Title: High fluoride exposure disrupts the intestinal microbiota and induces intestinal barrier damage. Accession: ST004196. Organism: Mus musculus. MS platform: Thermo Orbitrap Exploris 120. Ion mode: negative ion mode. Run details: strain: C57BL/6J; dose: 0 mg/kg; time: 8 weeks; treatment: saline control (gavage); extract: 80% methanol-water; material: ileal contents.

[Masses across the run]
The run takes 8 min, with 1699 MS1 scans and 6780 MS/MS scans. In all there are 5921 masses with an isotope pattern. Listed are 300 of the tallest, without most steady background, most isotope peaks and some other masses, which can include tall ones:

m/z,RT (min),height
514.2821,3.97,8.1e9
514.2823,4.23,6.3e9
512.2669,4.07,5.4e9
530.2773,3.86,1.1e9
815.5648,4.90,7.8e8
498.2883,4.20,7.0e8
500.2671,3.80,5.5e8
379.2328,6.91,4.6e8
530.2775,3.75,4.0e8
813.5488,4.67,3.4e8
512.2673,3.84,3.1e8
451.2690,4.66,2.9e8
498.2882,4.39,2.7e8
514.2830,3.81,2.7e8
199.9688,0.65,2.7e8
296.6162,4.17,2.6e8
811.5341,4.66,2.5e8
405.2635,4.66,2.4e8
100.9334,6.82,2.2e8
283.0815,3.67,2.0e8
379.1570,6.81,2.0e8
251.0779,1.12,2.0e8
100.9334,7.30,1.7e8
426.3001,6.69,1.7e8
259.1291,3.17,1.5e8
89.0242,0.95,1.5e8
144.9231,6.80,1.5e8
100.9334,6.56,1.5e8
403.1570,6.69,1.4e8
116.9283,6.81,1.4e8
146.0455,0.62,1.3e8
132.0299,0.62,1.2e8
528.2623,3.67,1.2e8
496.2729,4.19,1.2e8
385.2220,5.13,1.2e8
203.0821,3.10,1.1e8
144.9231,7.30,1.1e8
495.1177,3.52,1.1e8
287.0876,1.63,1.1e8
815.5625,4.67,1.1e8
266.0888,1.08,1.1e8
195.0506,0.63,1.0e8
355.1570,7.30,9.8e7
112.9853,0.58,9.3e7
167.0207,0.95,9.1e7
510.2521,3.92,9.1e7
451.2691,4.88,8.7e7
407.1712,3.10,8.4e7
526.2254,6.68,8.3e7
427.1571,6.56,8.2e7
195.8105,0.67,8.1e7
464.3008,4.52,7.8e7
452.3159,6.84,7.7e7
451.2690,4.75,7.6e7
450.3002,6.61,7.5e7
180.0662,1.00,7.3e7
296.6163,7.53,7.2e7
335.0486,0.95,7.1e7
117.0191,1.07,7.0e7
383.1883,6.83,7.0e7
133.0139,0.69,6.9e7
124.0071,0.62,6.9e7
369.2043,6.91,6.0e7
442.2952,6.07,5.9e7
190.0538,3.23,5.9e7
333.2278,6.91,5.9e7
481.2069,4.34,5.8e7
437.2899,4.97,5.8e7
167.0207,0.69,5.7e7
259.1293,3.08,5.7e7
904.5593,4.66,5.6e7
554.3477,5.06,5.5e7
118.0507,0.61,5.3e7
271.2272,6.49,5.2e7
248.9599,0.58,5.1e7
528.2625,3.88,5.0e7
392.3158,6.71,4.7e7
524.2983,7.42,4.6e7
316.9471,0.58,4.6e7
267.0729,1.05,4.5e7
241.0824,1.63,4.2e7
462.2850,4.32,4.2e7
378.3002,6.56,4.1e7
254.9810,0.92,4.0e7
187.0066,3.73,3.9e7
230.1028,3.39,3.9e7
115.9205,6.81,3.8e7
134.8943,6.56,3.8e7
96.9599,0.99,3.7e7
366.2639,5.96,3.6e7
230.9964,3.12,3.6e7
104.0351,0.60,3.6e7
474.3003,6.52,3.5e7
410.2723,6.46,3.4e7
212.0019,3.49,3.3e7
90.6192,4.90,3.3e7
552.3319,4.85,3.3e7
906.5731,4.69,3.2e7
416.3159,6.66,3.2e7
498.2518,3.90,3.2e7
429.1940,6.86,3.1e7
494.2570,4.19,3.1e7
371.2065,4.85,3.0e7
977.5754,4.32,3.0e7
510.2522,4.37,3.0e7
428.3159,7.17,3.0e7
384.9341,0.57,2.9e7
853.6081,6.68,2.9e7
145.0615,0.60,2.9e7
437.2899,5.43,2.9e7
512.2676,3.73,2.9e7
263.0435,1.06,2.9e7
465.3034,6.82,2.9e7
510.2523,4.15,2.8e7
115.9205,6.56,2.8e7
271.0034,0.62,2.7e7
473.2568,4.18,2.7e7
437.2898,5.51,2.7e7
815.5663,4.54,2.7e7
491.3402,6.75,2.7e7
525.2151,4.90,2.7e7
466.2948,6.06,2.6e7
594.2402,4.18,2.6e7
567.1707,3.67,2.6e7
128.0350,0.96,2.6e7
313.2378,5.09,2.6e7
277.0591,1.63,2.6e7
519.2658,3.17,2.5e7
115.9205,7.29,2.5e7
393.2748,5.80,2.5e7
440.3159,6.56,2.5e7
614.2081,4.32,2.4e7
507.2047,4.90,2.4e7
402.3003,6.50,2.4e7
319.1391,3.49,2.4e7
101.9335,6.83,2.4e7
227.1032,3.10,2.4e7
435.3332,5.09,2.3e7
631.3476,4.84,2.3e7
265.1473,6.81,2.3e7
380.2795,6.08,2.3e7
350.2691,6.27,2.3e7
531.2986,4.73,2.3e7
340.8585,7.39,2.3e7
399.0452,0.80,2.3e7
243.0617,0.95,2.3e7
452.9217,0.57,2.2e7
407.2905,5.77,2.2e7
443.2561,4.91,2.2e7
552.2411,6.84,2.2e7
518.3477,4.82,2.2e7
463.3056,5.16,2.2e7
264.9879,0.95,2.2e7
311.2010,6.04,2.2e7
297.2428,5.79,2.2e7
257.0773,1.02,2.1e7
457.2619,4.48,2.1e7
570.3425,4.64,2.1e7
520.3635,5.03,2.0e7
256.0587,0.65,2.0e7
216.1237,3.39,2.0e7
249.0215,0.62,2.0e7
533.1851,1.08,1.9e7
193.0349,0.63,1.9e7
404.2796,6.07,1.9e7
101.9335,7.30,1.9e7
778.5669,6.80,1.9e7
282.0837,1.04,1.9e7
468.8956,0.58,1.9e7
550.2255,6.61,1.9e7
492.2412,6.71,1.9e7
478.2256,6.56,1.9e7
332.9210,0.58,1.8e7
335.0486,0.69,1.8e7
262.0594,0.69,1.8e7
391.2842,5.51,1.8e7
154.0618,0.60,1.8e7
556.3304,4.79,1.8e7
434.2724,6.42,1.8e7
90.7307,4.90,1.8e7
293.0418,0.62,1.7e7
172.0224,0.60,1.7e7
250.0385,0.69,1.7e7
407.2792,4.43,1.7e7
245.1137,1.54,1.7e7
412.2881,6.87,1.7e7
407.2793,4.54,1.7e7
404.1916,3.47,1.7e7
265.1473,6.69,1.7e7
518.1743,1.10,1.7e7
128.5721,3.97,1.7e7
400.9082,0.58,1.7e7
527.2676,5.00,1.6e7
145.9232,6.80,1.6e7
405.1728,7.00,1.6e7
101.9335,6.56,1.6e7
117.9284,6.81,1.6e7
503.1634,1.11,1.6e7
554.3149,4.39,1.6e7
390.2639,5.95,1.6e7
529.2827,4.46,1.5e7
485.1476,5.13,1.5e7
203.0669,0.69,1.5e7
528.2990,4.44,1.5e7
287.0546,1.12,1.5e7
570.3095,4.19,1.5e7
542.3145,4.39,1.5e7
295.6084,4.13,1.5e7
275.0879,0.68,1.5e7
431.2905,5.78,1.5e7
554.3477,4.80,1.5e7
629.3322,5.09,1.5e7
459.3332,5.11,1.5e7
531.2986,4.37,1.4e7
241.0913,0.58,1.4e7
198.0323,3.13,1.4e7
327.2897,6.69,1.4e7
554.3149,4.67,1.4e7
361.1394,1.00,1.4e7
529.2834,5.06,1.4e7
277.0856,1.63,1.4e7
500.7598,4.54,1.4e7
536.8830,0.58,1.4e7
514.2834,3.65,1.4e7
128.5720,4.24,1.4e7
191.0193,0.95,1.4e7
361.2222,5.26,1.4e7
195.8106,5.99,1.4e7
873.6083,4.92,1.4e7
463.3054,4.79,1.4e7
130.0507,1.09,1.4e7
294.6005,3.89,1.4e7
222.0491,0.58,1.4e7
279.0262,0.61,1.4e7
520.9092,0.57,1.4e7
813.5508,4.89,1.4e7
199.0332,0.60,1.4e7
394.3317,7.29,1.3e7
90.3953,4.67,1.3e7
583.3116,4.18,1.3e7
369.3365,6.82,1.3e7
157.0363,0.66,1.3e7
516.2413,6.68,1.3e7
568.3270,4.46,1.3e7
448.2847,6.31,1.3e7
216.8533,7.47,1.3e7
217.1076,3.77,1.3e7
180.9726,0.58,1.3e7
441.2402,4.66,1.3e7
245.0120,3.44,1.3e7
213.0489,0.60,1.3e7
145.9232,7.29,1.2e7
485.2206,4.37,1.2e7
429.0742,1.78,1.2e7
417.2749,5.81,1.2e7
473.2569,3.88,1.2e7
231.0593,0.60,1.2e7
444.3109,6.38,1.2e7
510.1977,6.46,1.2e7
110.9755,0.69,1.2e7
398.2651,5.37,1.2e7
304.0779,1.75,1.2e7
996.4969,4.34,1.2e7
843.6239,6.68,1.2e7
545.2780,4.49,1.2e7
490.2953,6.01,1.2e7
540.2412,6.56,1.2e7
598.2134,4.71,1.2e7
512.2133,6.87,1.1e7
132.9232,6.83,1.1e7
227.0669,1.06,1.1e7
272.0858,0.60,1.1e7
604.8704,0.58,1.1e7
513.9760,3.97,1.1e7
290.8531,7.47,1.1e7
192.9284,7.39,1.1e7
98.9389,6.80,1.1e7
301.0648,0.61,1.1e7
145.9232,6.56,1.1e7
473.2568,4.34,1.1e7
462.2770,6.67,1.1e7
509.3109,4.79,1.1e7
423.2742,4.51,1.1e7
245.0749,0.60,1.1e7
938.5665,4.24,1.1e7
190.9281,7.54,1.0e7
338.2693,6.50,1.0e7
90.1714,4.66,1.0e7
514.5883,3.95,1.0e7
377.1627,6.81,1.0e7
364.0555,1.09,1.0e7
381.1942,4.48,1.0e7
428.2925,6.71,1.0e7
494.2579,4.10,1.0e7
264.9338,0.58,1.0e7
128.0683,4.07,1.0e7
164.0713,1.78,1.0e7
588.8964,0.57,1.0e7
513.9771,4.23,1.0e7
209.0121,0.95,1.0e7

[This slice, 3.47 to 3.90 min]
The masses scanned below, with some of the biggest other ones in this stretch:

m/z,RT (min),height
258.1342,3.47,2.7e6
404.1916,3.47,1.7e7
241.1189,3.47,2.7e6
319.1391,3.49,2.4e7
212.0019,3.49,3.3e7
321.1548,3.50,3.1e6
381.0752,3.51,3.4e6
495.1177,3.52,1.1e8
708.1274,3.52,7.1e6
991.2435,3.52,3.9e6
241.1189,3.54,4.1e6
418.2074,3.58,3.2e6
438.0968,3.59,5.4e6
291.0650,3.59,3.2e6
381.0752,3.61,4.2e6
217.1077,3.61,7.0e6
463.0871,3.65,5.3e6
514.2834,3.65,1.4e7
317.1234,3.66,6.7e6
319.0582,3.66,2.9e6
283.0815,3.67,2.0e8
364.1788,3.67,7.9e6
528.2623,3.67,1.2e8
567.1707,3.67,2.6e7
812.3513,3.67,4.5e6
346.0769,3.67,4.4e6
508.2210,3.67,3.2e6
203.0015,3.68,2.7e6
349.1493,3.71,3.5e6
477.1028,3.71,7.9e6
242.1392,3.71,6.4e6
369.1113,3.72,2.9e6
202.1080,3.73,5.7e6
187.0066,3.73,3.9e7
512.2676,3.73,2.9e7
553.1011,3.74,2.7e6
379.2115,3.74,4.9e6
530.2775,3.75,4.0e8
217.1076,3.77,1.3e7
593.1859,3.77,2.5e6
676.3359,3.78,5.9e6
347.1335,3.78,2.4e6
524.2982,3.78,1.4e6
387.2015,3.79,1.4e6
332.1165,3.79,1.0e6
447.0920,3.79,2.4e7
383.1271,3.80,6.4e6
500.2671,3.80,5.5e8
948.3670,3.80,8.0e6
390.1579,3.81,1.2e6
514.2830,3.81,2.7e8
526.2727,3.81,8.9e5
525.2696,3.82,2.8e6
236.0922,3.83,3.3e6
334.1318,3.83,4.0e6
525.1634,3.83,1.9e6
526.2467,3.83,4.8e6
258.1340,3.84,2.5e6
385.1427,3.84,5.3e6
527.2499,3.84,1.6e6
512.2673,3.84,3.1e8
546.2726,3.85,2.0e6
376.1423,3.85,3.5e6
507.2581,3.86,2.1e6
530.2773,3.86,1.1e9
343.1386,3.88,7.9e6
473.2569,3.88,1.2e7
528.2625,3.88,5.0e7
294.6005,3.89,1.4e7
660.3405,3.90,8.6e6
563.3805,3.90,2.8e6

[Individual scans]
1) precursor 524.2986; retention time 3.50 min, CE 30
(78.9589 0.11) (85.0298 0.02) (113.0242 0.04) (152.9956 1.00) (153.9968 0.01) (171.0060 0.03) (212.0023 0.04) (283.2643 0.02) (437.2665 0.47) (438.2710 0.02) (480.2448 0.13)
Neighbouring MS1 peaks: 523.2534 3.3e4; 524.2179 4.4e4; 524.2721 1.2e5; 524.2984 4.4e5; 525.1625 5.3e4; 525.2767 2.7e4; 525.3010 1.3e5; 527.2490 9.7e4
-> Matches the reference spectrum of LPS 18:0: C24H48NO9P, ion [M-H]-. (lysophosphatidylserine).
Peak formulas, by exact mass:
78.9589: O3P-
152.9956: C3H6O5P-
171.0060: C3H8O6P-
283.2643: C18H35O2-
437.2665: C21H42O7P-

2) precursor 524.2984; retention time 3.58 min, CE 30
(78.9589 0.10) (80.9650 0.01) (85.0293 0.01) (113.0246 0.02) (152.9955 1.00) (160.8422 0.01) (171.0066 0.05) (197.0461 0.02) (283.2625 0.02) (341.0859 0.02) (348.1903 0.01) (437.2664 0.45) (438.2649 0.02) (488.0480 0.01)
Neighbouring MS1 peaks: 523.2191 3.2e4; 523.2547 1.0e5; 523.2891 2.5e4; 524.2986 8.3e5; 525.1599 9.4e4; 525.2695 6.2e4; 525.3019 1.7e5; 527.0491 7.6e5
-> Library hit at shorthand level: LPS 18:0 | C24H48NO9P | [M-H]-. Belongs to lysophosphatidylserine.
Peak formulas, by exact mass:
78.9589: O3P-
152.9955: C3H6O5P-
171.0066: C3H8O6P-
437.2664: C21H42O7P-

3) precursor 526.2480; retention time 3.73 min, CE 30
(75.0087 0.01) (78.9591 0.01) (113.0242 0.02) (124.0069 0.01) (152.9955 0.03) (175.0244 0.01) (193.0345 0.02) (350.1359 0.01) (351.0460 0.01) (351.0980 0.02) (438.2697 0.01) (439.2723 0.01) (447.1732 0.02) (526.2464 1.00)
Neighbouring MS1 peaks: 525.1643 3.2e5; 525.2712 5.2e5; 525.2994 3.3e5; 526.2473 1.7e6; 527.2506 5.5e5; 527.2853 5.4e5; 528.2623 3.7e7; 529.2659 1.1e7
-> Unassigned.

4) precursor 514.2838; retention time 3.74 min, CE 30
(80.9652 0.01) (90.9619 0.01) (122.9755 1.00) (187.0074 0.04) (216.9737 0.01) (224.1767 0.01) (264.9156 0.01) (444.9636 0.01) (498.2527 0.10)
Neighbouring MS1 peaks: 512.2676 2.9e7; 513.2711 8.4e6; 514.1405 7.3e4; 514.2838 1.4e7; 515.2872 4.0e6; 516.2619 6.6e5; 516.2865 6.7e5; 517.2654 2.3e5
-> Tentative composition C26H44NO7S-. This scan alone may not settle the call. Confidence 0.89.
Peak formulas, by exact mass:
122.9755: C2H3O4S-
498.2527: C25H40NO7S-
Structure candidates for C26H45NO7S [M-H]-, most likely first:
0.10 CC(CCC(=O)NCCS(=O)(=O)O)C1CCC2C3(O)CCC4CC(O)CCC4(C)C3CC(O)C12C
0.04 taurohyocholic acid, CC(CCC(=O)NCCS(=O)(=O)O)C1CCC2C3C(O)C(O)C4CC(O)CCC4(C)C3CCC12C
0.03 CC(CCC(=O)NCCS(=O)(=O)O)C1CCC2(O)C3C(O)CC4CC(O)CCC4(C)C3CCC12C
0.83 other

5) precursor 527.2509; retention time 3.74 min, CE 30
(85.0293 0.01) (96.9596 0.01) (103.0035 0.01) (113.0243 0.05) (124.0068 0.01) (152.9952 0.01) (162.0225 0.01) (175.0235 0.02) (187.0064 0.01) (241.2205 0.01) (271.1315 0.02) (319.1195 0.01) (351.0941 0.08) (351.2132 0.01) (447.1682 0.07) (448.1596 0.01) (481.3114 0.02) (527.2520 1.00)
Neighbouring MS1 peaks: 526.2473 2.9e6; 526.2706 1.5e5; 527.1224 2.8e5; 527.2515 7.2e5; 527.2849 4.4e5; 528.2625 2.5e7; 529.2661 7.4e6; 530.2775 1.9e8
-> Not annotated. The spectrum may be mixed.

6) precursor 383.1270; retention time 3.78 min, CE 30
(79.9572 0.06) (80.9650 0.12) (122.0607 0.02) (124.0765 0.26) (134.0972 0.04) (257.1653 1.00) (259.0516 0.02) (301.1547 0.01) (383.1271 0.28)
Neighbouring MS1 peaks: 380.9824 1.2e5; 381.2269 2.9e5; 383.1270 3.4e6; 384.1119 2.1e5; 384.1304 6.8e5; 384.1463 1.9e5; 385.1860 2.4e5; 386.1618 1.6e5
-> Tentative formulas, best first: C17H23N2O6S- 0.68. If right, neutral C17H24N2O6S, [M-H]-. If C17H23N2O6S-: fragments: 257.1653 C16H21N2O-, 124.0765 C7H10NO-, 80.9650 HO3S-.

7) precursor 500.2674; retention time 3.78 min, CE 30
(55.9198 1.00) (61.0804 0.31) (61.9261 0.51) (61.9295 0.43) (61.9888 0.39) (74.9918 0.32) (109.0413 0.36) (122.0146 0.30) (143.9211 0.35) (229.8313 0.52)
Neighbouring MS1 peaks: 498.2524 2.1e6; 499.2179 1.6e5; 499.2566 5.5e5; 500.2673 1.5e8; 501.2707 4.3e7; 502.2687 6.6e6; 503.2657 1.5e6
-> Tentative composition C25H42NO7S-. This scan alone may not settle the call. Some main peaks are unassigned, so the spectrum may be mixed.

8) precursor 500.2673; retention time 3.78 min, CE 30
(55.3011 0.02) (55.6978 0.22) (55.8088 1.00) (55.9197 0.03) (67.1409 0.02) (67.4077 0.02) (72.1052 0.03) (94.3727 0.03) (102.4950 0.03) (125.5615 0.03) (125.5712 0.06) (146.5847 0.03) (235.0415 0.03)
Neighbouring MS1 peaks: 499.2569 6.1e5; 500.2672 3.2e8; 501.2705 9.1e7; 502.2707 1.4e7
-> Tentative composition C25H42NO7S-. This scan alone may not settle the call. Some main peaks are unassigned, so the spectrum may be mixed.

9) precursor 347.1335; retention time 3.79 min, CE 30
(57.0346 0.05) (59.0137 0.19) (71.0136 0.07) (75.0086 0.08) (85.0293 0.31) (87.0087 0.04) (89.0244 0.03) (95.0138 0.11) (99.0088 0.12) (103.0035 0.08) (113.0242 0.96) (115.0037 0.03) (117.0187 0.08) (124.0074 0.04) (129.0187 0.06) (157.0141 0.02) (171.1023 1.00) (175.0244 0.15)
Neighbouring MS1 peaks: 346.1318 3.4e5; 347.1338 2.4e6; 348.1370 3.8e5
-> C15H23O9-; most likely C15H24O9 as [M-H]-. No structure assigned. Confidence 0.96.
Peak formulas, by exact mass:
57.0346: C3H5O-
59.0137: C2H3O2-
71.0136: C3H3O2-
75.0086: C2H3O3-
85.0293: C4H5O2-
95.0138: C5H3O2-
99.0088: C4H3O3-
103.0035: C3H3O4-
113.0242: C5H5O3-
117.0187: C4H5O4-
129.0187: C5H5O4-
171.1023: C9H15O3-
175.0244: C6H7O6-

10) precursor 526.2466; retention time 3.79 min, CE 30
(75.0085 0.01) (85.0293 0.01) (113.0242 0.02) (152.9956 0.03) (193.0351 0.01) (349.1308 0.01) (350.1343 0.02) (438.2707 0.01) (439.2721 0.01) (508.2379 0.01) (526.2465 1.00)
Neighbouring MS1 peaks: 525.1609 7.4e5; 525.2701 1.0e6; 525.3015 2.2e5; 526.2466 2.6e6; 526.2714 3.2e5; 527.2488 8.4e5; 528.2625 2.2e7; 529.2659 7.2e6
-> Tentative composition C26H40NO8S-. The call may need more than this one scan.

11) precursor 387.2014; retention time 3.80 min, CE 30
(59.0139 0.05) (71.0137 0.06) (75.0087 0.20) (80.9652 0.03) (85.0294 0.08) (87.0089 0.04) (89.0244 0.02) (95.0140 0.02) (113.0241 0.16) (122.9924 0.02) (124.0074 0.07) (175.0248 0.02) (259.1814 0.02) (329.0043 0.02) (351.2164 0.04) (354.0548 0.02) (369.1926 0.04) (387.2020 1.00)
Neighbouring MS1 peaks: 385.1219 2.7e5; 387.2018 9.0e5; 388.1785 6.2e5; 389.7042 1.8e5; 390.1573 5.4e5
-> C19H31O8-; most likely C19H32O8 as [M-H]-. No structure assigned. Confidence 0.94.
Peak formulas, by exact mass:
59.0139: C2H3O2-
71.0137: C3H3O2-
75.0087: C2H3O3-
85.0294: C4H5O2-
87.0089: C3H3O3-
89.0244: C3H5O3-
95.0140: C5H3O2-
113.0241: C5H5O3-
175.0248: C6H7O6-
387.2020: C19H31O8- (precursor)

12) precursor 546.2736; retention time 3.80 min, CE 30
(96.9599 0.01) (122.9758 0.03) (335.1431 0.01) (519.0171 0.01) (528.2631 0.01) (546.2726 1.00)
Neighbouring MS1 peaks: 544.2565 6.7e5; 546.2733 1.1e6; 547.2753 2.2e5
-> Tentative composition C26H44NO9S-. This ion alone may not settle the call. Confidence 0.72.
Peak formulas, by exact mass:
96.9599: HO4S-
122.9758: C2H3O4S-
528.2631: C26H42NO8S-
546.2726: C26H44NO9S- (precursor)

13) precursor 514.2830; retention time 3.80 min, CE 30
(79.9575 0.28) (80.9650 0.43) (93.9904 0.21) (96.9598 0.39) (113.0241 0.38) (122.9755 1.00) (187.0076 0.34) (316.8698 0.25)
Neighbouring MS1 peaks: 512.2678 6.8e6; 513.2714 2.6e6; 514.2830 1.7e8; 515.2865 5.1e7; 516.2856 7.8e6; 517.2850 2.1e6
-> C26H44NO7S-; most likely C26H45NO7S as [M-H]-. No structure assigned. Confidence 0.72.
Peak formulas, by exact mass:
80.9650: HO3S-
96.9598: HO4S-
113.0241: C5H5O3-
122.9755: C2H3O4S-
187.0076: C7H7O4S-
Structure candidates for C26H45NO7S [M-H]-, most likely first:
0.11 CC(CCC(O)=NCCOS(=O)(=O)O)C1CCC2C3C(O)CC4CC(O)CCC4(C)C3CCC12C
0.04 CC(CCC(=O)NCCS(=O)(=O)O)C1CCC2C3(O)CCC4CC(O)CCC4(C)C3CC(O)C12C
0.85 other

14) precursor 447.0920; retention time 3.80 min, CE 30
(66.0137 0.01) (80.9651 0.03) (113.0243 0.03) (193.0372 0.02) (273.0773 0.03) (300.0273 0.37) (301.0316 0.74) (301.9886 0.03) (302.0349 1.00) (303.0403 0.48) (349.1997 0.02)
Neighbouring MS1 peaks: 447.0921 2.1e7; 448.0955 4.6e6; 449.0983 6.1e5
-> Composition C21H19O11-; not identified further. Some main peaks are unassigned, so the spectrum may be mixed.

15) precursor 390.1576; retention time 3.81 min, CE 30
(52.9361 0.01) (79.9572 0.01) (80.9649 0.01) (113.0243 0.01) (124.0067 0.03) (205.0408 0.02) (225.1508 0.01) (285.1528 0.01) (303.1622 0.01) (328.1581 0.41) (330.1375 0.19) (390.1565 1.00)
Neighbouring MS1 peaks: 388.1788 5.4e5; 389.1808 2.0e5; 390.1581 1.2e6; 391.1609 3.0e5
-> Tentative formulas, best first: C19H25N3O4P- 0.68. If right, neutral C19H26N3O4P, [M-H]-. Losses from the precursor: C2H4O2 to 330.1375.

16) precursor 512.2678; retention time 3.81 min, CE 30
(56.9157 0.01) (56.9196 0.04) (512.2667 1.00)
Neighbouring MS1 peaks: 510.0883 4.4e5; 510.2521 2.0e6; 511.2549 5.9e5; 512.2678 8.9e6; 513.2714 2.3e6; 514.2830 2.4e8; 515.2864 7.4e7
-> Tentative composition C26H42NO7S-. This ion alone may not settle the call.

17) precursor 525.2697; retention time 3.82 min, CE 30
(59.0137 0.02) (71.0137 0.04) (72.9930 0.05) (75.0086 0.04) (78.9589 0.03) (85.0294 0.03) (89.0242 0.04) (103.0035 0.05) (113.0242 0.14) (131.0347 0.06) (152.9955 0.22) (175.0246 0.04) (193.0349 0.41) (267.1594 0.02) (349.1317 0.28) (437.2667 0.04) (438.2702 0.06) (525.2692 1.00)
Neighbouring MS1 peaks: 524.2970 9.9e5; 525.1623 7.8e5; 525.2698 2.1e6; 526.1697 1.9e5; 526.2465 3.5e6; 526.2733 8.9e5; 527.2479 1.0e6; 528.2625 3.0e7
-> Unassigned.

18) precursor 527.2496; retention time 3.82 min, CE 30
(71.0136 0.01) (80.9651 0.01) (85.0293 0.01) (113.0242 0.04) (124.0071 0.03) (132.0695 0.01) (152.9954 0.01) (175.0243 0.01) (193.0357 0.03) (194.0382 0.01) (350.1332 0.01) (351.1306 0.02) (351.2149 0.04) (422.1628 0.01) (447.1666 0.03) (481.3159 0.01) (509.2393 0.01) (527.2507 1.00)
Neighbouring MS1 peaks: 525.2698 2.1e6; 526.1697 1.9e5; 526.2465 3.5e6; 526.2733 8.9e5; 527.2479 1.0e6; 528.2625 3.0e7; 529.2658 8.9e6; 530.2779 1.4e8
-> Losses from the precursor: H2O to 509.2393.

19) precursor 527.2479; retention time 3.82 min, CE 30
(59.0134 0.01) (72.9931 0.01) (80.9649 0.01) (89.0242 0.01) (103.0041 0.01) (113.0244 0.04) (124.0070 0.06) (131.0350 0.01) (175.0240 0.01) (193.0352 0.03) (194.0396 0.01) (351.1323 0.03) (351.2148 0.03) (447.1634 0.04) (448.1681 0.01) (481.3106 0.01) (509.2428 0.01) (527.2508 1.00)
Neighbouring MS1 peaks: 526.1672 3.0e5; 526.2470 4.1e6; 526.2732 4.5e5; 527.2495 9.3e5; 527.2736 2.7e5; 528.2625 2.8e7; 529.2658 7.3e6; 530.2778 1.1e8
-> Tentative composition C26H39O11-. This ion alone may not settle the call.

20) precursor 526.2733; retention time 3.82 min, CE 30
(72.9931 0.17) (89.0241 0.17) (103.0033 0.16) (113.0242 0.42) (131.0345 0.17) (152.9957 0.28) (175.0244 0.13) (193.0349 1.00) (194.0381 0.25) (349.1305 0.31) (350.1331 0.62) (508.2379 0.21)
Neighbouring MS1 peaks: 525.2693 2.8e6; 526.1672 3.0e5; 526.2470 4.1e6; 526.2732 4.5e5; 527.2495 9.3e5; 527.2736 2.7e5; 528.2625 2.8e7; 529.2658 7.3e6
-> Unknown. The spectrum may be mixed.

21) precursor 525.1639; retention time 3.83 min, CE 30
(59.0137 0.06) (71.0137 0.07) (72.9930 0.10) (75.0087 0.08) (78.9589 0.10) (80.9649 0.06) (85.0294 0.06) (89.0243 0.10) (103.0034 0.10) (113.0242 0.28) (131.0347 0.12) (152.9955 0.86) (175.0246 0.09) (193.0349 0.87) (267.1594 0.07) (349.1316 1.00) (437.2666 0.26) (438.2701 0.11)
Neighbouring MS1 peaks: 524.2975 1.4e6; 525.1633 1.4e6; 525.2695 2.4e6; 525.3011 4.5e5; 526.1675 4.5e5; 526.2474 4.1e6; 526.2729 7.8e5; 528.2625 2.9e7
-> Losses from the precursor: C6H8O6 to 349.1316. The spectrum may be mixed.

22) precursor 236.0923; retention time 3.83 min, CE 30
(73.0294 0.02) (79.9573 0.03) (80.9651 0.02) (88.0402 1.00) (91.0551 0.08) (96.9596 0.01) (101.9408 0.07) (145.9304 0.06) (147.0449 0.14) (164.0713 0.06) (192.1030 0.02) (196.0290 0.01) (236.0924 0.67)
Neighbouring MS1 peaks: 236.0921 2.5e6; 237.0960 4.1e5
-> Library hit: N-lactoyl-phenylalanine; C12H15NO4; [M-H]-; CC(O)C(=O)NC(Cc1ccccc1)C(=O)O. Belongs to Organic acids and derivatives > Carboxylic acids and derivatives.
Peak formulas, by exact mass:
73.0294: C3H5O2-
88.0402: C3H6NO2-
91.0551: C7H7- (piece *Cc1ccccc1)
147.0449: C9H7O2- (piece *C(Cc1ccccc1)C(=O)O)
164.0713: C9H10NO2- (piece *NC(Cc1ccccc1)C(=O)O)
192.1030: C11H14NO2-
236.0924: C12H14NO4- (precursor)

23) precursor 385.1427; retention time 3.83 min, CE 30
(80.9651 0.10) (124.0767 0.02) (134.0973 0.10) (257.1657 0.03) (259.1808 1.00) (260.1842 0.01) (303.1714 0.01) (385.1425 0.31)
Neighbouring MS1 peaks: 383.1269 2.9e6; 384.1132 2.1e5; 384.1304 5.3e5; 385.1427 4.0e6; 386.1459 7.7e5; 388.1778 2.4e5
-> Tentative formulas, best first: C17H25N2O6S- 0.64. If right, neutral C17H26N2O6S, [M-H]-. If C17H25N2O6S-: assigned ions: 259.1808 C16H23N2O-, 134.0973 C9H12N-, 80.9651 HO3S-.

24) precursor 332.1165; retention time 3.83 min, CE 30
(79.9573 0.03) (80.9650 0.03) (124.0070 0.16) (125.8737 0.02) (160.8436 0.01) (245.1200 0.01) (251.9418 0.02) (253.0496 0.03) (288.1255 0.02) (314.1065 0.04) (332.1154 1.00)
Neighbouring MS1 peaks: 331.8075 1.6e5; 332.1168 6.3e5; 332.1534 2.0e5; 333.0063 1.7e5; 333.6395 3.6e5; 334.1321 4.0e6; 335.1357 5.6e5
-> C14H22NO6S-; most likely C14H23NO6S as [M-H]-. No structure assigned. This scan alone may not settle the call. Confidence 0.83.
Peak formulas, by exact mass:
80.9650: HO3S-
124.0070: C2H6NO3S-
314.1065: C14H20NO5S-
332.1154: C14H22NO6S- (precursor)

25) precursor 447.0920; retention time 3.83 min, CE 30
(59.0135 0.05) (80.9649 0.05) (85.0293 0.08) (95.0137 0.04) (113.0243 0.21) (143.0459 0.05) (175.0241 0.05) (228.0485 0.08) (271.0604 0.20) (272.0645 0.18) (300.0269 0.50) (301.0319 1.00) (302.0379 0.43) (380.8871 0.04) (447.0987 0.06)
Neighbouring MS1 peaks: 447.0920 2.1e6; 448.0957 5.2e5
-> Composition C21H19O11-; not identified further. Some main peaks are unassigned, so the spectrum may be mixed.

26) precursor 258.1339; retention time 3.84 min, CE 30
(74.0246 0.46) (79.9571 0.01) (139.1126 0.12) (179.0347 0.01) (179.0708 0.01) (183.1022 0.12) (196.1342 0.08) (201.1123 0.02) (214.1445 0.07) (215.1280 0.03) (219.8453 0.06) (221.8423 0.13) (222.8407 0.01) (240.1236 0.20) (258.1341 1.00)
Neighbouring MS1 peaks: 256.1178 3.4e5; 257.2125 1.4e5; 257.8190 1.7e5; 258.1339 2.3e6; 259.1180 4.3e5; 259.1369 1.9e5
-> [M-H]- of C12H21NO5; best candidate, uncertain: 10-(carboxymethylamino)-10-oxodecanoic acid, O=C(O)CCCCCCCCC(=O)NCC(=O)O. Confidence 0.67. Class: Carboxylic acids and derivatives.
Peak formulas, by exact mass:
74.0246: C2H4NO2-
139.1126: C9H15O-
183.1022: C10H15O3-
196.1342: C11H18NO2-
201.1123: C10H17O4-
214.1445: C11H20NO3-
215.1280: C11H19O4-
240.1236: C12H18NO4-
258.1341: C12H20NO5- (precursor)
Structure candidates for C12H21NO5 [M-H]-, most likely first:
0.67 10-(carboxymethylamino)-10-oxodecanoic acid, O=C(O)CCCCCCCCC(=O)NCC(=O)O
0.33 other

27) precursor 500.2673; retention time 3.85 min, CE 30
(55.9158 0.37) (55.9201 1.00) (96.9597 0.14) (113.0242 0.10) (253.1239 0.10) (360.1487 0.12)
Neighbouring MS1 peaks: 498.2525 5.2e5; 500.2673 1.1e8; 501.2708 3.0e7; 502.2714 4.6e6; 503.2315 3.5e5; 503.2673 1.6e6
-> Tentative composition C25H42NO7S-. This scan alone may not settle the call. Some main peaks are unassigned, so the spectrum may be mixed.

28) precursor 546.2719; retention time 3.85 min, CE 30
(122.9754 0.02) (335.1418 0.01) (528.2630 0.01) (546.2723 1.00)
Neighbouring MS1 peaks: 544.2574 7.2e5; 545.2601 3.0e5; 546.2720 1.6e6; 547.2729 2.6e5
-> Tentative composition C26H44NO9S-. This ion alone may not settle the call. Confidence 0.56.
Peak formulas, by exact mass:
122.9754: C2H3O4S-
528.2630: C26H42NO8S-
546.2723: C26H44NO9S- (precursor)

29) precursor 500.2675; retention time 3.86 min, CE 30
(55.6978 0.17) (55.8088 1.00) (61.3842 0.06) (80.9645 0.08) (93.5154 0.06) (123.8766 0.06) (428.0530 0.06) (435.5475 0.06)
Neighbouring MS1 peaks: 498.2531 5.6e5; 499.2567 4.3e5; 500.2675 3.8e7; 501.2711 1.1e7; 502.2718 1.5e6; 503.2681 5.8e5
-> Tentative composition C25H42NO7S-. This scan alone may not settle the call. Some main peaks are unassigned, so the spectrum may be mixed.

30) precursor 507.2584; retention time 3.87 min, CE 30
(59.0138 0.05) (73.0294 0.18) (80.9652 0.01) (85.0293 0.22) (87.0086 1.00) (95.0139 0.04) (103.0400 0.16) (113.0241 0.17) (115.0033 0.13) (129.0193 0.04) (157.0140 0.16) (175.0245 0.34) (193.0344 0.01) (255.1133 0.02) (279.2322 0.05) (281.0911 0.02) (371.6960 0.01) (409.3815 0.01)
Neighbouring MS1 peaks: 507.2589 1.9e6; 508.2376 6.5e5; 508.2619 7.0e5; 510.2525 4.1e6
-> C27H39O9-; most likely C27H40O9 as [M-H]-. No structure assigned. This scan alone may not settle the call. Confidence 0.78.
Peak formulas, by exact mass:
59.0138: C2H3O2-
73.0294: C3H5O2-
85.0293: C4H5O2-
87.0086: C3H3O3-
95.0139: C5H3O2-
103.0400: C4H7O3-
113.0241: C5H5O3-
115.0033: C4H3O4-
129.0193: C5H5O4-
157.0140: C6H5O5-
175.0245: C6H7O6-
279.2322: C18H31O2-

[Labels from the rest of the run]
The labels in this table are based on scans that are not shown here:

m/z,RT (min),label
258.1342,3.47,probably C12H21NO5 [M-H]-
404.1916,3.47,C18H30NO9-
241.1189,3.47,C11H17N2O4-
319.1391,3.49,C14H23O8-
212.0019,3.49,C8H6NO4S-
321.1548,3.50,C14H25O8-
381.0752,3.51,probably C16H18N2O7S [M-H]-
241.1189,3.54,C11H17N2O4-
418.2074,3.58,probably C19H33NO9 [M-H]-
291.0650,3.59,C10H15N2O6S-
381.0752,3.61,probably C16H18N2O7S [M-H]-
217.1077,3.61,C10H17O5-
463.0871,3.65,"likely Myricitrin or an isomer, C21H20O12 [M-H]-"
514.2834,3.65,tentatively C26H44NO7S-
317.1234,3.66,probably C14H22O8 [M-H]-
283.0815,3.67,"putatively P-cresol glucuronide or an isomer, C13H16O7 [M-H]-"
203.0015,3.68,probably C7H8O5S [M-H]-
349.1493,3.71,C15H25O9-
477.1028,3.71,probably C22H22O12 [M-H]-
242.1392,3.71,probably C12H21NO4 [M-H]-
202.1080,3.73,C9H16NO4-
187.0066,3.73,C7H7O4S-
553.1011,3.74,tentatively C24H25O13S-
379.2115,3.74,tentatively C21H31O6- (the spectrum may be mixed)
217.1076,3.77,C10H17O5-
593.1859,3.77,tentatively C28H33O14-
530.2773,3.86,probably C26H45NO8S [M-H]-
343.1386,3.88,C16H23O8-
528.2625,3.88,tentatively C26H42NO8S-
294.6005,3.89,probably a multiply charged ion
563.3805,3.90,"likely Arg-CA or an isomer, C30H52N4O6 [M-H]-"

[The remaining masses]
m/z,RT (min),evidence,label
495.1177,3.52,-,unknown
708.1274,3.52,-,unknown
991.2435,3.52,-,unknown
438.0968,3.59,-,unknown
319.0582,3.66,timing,probably [M+Cl]- of the molecule that gives 283.0815 (putatively P-cresol glucuronide or an isomer)
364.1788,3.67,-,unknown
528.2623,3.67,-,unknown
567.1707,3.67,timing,probably [2M-H]- of the molecule that gives 283.0815 (putatively P-cresol glucuronide or an isomer)
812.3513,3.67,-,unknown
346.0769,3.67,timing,probably [M+NO3]- of the molecule that gives 283.0815 (putatively P-cresol glucuronide or an isomer)
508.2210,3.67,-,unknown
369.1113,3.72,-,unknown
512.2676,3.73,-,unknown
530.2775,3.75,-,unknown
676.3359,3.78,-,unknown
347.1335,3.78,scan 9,probably C15H24O9 [M-H]-
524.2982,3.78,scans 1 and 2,"putatively LPS 18:0, C24H48NO9P [M-H]-"
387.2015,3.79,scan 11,probably C19H32O8 [M-H]-
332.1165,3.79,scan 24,probably C14H23NO6S [M-H]-
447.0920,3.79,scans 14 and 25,probably C21H19O11- (the spectrum may be mixed)
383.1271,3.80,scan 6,unknown
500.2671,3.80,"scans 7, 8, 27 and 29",tentatively C25H42NO7S- (the spectrum may be mixed)
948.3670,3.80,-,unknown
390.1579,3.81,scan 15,unknown
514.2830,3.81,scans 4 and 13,probably C26H45NO7S [M-H]-
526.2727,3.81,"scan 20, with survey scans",probably an isotope peak of 525.2696
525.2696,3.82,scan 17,unknown
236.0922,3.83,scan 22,"putatively N-lactoyl-phenylalanine, C12H15NO4 [M-H]-"
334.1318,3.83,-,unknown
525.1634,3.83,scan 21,unknown
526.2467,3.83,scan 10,tentatively C26H40NO8S-
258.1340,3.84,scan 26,"tentatively 10-(carboxymethylamino)-10-oxodecanoic acid, C12H21NO5 [M-H]-"
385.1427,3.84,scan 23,unknown
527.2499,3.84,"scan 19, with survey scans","probably an isotope peak of 526.2467, and not the ion that its scan alone suggests"
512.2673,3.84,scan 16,tentatively C26H42NO7S-
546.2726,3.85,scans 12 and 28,tentatively C26H44NO9S-
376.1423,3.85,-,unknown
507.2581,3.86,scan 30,probably C27H40O9 [M-H]-
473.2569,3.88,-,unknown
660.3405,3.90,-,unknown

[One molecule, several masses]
- At 3.67 min, 4 masses probably come from one molecule, putatively P-cresol glucuronide or an isomer (C13H16O7): 283.0815 [M-H]-, 319.0582 [M+Cl]-, 346.0769 [M+NO3]- and 567.1707 [2M-H]-.